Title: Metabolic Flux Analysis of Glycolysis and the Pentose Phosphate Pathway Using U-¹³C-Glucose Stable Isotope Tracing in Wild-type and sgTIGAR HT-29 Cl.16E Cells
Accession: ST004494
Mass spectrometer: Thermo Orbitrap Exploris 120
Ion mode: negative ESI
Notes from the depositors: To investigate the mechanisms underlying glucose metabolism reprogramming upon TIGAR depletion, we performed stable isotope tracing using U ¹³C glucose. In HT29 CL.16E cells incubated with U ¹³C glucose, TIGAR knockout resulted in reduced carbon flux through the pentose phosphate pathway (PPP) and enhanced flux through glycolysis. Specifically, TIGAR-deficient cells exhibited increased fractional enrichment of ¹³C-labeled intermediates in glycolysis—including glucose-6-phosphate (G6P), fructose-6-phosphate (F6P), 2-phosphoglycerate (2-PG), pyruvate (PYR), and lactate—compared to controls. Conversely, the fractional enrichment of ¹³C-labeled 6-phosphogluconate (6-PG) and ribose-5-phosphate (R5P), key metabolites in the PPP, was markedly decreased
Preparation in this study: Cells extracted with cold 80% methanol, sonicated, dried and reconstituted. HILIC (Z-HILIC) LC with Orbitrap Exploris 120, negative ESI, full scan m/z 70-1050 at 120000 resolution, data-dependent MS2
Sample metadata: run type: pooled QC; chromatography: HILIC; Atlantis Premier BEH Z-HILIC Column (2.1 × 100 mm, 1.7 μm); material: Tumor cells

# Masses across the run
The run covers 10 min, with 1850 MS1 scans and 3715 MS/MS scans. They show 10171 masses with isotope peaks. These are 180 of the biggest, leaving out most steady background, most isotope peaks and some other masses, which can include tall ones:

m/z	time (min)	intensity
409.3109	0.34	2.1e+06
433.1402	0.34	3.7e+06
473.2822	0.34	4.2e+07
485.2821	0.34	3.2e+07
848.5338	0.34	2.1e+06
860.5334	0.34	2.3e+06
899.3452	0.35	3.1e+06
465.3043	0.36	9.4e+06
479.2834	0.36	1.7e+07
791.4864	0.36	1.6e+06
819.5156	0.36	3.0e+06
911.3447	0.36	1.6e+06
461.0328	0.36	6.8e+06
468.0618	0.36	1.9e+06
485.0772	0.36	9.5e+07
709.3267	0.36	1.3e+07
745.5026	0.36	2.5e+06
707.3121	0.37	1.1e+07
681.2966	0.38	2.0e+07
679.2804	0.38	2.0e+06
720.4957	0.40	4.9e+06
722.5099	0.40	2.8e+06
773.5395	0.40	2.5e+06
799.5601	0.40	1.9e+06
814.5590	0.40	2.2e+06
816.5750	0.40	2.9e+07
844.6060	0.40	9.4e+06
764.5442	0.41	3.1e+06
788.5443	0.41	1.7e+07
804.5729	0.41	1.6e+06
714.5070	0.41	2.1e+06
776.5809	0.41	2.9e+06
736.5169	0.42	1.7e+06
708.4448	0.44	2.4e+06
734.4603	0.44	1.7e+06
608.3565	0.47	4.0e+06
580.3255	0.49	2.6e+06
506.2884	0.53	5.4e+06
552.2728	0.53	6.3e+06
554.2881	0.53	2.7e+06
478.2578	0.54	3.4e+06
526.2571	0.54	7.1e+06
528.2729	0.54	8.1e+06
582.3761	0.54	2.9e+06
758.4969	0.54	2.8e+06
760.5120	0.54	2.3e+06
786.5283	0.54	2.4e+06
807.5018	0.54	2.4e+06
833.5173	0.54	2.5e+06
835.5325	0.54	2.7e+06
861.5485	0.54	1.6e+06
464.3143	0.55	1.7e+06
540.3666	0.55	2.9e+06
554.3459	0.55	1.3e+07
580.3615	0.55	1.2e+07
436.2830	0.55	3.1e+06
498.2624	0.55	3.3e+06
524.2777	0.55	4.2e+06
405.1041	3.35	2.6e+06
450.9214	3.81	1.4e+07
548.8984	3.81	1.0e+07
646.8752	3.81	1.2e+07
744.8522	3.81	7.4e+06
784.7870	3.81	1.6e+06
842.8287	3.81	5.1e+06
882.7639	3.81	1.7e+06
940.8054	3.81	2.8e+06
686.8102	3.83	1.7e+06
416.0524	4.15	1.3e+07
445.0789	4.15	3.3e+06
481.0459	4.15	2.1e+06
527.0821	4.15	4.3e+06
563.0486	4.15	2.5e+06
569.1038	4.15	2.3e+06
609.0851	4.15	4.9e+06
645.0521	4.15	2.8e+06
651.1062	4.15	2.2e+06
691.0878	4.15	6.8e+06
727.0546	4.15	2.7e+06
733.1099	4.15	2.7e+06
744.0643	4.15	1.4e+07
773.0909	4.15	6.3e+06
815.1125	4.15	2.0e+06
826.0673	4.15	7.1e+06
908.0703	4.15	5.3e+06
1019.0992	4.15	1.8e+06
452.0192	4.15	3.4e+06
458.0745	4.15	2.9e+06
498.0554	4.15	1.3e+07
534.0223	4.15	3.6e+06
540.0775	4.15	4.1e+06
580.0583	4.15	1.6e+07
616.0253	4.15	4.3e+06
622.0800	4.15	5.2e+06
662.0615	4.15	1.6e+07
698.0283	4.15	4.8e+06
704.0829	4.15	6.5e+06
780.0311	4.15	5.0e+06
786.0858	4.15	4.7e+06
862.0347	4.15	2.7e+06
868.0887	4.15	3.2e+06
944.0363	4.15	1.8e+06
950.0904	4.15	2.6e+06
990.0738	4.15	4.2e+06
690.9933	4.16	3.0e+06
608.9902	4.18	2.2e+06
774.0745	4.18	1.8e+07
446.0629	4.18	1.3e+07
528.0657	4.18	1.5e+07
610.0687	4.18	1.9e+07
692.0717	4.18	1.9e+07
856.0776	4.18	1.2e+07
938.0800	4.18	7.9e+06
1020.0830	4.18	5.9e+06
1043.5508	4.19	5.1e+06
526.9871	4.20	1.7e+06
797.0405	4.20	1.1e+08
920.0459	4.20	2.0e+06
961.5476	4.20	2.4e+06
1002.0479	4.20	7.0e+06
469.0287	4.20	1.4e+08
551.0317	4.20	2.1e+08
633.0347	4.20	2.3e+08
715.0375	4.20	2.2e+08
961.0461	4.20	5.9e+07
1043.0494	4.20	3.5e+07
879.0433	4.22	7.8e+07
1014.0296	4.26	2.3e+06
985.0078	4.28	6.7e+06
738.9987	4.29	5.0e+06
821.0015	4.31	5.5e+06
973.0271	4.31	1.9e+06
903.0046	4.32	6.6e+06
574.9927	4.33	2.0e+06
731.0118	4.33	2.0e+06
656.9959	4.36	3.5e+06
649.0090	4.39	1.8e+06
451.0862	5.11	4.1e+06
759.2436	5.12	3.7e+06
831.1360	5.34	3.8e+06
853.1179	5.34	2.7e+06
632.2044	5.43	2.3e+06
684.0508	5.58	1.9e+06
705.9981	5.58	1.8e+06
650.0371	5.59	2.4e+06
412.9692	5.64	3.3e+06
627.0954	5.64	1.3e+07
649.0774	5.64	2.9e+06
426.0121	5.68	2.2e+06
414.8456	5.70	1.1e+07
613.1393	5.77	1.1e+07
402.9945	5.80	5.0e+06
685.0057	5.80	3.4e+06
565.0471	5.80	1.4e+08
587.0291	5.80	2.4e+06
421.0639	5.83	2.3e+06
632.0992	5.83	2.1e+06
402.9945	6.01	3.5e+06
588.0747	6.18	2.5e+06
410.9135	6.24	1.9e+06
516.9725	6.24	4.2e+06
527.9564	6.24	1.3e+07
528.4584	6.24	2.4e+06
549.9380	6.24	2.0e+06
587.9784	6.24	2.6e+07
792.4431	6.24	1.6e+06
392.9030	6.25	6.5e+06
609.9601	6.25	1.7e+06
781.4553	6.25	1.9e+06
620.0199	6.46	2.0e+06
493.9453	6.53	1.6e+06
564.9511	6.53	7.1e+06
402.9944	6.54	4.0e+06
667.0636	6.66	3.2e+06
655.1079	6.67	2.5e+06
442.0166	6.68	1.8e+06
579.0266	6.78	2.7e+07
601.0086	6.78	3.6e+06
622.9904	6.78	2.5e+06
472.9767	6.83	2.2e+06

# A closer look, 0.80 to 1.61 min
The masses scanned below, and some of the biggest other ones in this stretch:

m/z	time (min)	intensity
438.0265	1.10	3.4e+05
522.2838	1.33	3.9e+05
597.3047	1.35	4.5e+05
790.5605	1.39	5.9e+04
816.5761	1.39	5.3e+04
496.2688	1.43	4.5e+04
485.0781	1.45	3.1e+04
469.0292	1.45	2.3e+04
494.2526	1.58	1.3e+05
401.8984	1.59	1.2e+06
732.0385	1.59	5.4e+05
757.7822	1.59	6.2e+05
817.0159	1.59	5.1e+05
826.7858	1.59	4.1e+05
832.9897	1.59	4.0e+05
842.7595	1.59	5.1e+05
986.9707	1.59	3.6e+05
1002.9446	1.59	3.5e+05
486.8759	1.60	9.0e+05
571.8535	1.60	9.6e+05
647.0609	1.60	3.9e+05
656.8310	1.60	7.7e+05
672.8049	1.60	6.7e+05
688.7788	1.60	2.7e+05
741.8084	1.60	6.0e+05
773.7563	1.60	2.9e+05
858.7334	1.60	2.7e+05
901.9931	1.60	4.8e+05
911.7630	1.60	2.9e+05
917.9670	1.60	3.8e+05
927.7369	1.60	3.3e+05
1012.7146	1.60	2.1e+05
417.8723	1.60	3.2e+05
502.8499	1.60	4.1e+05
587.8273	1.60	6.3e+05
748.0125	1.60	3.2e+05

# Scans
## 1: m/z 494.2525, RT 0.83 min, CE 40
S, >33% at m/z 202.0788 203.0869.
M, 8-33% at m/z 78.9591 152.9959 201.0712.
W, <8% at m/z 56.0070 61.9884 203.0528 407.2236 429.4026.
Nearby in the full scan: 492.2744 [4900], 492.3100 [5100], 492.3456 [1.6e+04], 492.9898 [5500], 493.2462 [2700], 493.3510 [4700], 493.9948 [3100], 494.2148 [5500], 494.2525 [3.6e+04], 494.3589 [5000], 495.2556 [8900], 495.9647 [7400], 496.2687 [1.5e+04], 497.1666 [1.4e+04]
Likely formula C22H42NO9P ([M-H]-, ion C22H41NO9P-). Class: Glycerophospholipids.
Peaks: 78.9591 O3P-; 152.9959 C3H6O5P-

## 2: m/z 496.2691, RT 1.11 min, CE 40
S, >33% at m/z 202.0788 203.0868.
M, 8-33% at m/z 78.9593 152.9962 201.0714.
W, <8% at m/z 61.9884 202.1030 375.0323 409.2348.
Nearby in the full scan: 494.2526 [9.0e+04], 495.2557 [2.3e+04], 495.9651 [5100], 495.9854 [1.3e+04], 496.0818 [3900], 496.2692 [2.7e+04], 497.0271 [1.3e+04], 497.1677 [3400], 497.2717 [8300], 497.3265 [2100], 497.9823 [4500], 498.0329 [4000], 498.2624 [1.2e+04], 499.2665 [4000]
Ion formula probably C22H43NO9P-. Class: Glycerophospholipids.
Peaks: 78.9593 O3P-; 152.9962 C3H6O5P-

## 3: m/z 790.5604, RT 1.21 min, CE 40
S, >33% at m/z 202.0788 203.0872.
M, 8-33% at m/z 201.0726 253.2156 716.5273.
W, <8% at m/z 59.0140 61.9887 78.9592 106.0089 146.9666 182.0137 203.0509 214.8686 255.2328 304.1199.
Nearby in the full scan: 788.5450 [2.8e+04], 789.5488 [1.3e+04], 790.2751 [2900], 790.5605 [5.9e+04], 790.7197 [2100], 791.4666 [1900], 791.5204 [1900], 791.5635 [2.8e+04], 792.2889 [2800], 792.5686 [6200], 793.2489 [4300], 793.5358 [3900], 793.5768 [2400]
Lipid PC 32:1 (C40H78NO8P, [M+CH3COO]-); chains and positions are not fixed.
Peaks: 59.0140 C2H3O2-; 255.2328 C16H31O2-

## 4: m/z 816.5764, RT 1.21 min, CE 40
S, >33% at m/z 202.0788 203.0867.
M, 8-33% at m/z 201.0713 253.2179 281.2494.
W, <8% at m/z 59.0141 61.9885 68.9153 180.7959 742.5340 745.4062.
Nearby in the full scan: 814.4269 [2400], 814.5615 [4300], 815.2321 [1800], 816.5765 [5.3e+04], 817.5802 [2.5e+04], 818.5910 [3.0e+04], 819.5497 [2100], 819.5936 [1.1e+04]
Lipid PC 34:2 (C42H80NO8P, [M+CH3COO]-); chains and positions are not fixed.
Peaks: 59.0141 C2H3O2-; 253.2179 C16H29O2-; 281.2494 C18H33O2-

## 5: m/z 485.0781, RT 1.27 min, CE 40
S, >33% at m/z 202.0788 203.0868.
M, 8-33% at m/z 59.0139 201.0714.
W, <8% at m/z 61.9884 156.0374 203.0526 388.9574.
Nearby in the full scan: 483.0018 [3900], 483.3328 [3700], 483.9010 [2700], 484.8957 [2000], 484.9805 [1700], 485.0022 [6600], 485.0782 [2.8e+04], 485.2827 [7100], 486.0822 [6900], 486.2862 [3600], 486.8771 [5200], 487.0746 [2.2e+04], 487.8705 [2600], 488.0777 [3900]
Low-mass fragments fit 59.0139 C2H3O2-. Formula candidates: C20H22ClN2O8S-, score 0.08.

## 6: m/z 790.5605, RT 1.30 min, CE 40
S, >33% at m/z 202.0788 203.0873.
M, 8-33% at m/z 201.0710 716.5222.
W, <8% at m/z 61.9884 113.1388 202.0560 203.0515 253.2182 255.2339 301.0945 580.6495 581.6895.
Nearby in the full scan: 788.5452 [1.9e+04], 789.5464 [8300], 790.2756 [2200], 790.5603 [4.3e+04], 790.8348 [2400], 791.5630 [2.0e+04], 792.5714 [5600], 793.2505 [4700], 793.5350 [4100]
Lipid PC 32:1 (C40H78NO8P, [M+CH3COO]-); chains and positions are not fixed.
Peaks: 253.2182 C16H29O2-; 255.2339 C16H31O2-; 716.5222 C39H75NO8P- (loss of C3H6O2)

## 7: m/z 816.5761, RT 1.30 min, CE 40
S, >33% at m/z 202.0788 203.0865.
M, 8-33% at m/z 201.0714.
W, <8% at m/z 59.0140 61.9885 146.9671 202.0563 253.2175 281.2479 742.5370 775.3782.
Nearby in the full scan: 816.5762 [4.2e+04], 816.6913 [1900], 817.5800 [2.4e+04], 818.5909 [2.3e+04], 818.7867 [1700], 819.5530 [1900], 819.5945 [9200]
Lipid PC 34:2 (C42H80NO8P, [M+CH3COO]-); chains and positions are not fixed.
Peaks: 253.2175 C16H29O2-; 281.2479 C18H33O2-

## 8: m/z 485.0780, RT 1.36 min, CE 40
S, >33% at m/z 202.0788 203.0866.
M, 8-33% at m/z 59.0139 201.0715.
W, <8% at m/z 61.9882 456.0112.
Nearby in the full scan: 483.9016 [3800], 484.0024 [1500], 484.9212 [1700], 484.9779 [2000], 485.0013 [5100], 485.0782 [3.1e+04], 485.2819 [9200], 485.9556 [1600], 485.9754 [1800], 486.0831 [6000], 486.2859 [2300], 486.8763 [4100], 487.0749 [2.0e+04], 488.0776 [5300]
Low-mass fragments fit 59.0139 C2H3O2-. Formula candidates: C16H21O17-, score 0.88. The first would be C16H22O17 as [M-H]-.

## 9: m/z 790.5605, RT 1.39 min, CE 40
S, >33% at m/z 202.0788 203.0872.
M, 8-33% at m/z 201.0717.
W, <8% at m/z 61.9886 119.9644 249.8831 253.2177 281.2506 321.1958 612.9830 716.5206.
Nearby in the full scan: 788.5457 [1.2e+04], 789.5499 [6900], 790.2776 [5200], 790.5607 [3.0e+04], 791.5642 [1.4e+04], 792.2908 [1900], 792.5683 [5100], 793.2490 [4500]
Lipid PC 32:1 (C40H78NO8P, [M+CH3COO]-); chains and positions are not fixed.
Peaks: 253.2177 C16H29O2-

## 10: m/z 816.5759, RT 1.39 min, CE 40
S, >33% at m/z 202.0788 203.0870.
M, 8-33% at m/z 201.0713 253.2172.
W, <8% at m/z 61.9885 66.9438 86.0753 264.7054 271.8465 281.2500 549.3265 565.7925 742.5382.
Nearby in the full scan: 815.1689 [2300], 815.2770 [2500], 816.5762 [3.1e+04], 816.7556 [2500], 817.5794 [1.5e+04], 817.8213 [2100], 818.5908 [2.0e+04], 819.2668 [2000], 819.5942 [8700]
Lipid PC 34:2 (C42H80NO8P, [M+CH3COO]-); chains and positions are not fixed.
Peaks: 253.2172 C16H29O2-; 742.5382 C41H77NO8P- (loss of C3H6O2)

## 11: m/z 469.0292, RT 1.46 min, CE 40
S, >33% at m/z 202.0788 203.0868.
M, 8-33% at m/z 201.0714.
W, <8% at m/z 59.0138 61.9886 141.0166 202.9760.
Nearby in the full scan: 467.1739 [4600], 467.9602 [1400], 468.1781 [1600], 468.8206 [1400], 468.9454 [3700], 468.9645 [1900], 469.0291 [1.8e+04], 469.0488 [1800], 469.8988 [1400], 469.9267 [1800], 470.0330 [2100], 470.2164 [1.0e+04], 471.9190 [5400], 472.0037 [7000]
Probably not a sample metabolite as such: copper adduct ion, CuC15H20NO12-.

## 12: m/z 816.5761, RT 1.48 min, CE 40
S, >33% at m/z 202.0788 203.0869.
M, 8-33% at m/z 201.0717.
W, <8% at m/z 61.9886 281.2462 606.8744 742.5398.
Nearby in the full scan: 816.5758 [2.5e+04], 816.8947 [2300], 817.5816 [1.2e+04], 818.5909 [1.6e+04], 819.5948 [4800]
Lipid PC 34:2 (C42H80NO8P, [M+CH3COO]-); chains and positions are not fixed.
Peaks: 742.5398 C41H77NO8P- (loss of C3H6O2)

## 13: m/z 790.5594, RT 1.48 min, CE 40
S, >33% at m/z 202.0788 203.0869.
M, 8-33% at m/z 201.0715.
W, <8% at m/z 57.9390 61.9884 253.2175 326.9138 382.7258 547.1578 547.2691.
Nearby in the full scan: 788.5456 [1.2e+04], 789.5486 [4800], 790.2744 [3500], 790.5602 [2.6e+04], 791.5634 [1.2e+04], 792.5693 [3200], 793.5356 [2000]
Lipid PC 32:1 (C40H78NO8P, [M+CH3COO]-); chains and positions are not fixed.
Peaks: 253.2175 C16H29O2-

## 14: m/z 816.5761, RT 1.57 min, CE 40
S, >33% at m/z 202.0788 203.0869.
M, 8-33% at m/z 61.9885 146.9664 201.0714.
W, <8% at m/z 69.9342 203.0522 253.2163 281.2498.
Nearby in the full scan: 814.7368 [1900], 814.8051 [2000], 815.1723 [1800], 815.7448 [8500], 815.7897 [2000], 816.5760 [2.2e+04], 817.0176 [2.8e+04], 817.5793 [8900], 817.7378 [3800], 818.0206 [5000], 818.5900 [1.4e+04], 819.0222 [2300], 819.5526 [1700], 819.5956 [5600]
Lipid PC 34:2 (C42H80NO8P, [M+CH3COO]-); chains and positions are not fixed.

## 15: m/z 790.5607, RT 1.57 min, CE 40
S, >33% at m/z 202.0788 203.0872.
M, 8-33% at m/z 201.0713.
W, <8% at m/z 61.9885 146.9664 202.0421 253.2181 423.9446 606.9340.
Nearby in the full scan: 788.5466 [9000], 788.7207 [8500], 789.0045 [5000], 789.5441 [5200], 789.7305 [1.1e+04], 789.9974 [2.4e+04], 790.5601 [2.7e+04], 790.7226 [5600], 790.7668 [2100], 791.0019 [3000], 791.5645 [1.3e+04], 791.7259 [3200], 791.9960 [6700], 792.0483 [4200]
Lipid PC 32:1 (C40H78NO8P, [M+CH3COO]-); chains and positions are not fixed.

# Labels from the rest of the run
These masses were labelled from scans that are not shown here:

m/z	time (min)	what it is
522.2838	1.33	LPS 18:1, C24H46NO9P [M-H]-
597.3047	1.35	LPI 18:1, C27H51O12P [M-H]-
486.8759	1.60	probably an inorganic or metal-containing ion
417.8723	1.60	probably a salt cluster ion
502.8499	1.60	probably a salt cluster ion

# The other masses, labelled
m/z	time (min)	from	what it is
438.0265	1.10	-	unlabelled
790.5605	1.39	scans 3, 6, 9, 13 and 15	PC 32:1, C40H78NO8P [M+CH3COO]-
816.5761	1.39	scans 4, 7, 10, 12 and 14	PC 34:2, C42H80NO8P [M+CH3COO]-
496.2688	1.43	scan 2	tentatively C22H43NO9P-
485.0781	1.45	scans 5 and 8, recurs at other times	unlabelled (perhaps background, or a peak's tail)
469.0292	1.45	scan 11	probably a copper adduct ion
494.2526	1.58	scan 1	probably C22H42NO9P [M-H]-
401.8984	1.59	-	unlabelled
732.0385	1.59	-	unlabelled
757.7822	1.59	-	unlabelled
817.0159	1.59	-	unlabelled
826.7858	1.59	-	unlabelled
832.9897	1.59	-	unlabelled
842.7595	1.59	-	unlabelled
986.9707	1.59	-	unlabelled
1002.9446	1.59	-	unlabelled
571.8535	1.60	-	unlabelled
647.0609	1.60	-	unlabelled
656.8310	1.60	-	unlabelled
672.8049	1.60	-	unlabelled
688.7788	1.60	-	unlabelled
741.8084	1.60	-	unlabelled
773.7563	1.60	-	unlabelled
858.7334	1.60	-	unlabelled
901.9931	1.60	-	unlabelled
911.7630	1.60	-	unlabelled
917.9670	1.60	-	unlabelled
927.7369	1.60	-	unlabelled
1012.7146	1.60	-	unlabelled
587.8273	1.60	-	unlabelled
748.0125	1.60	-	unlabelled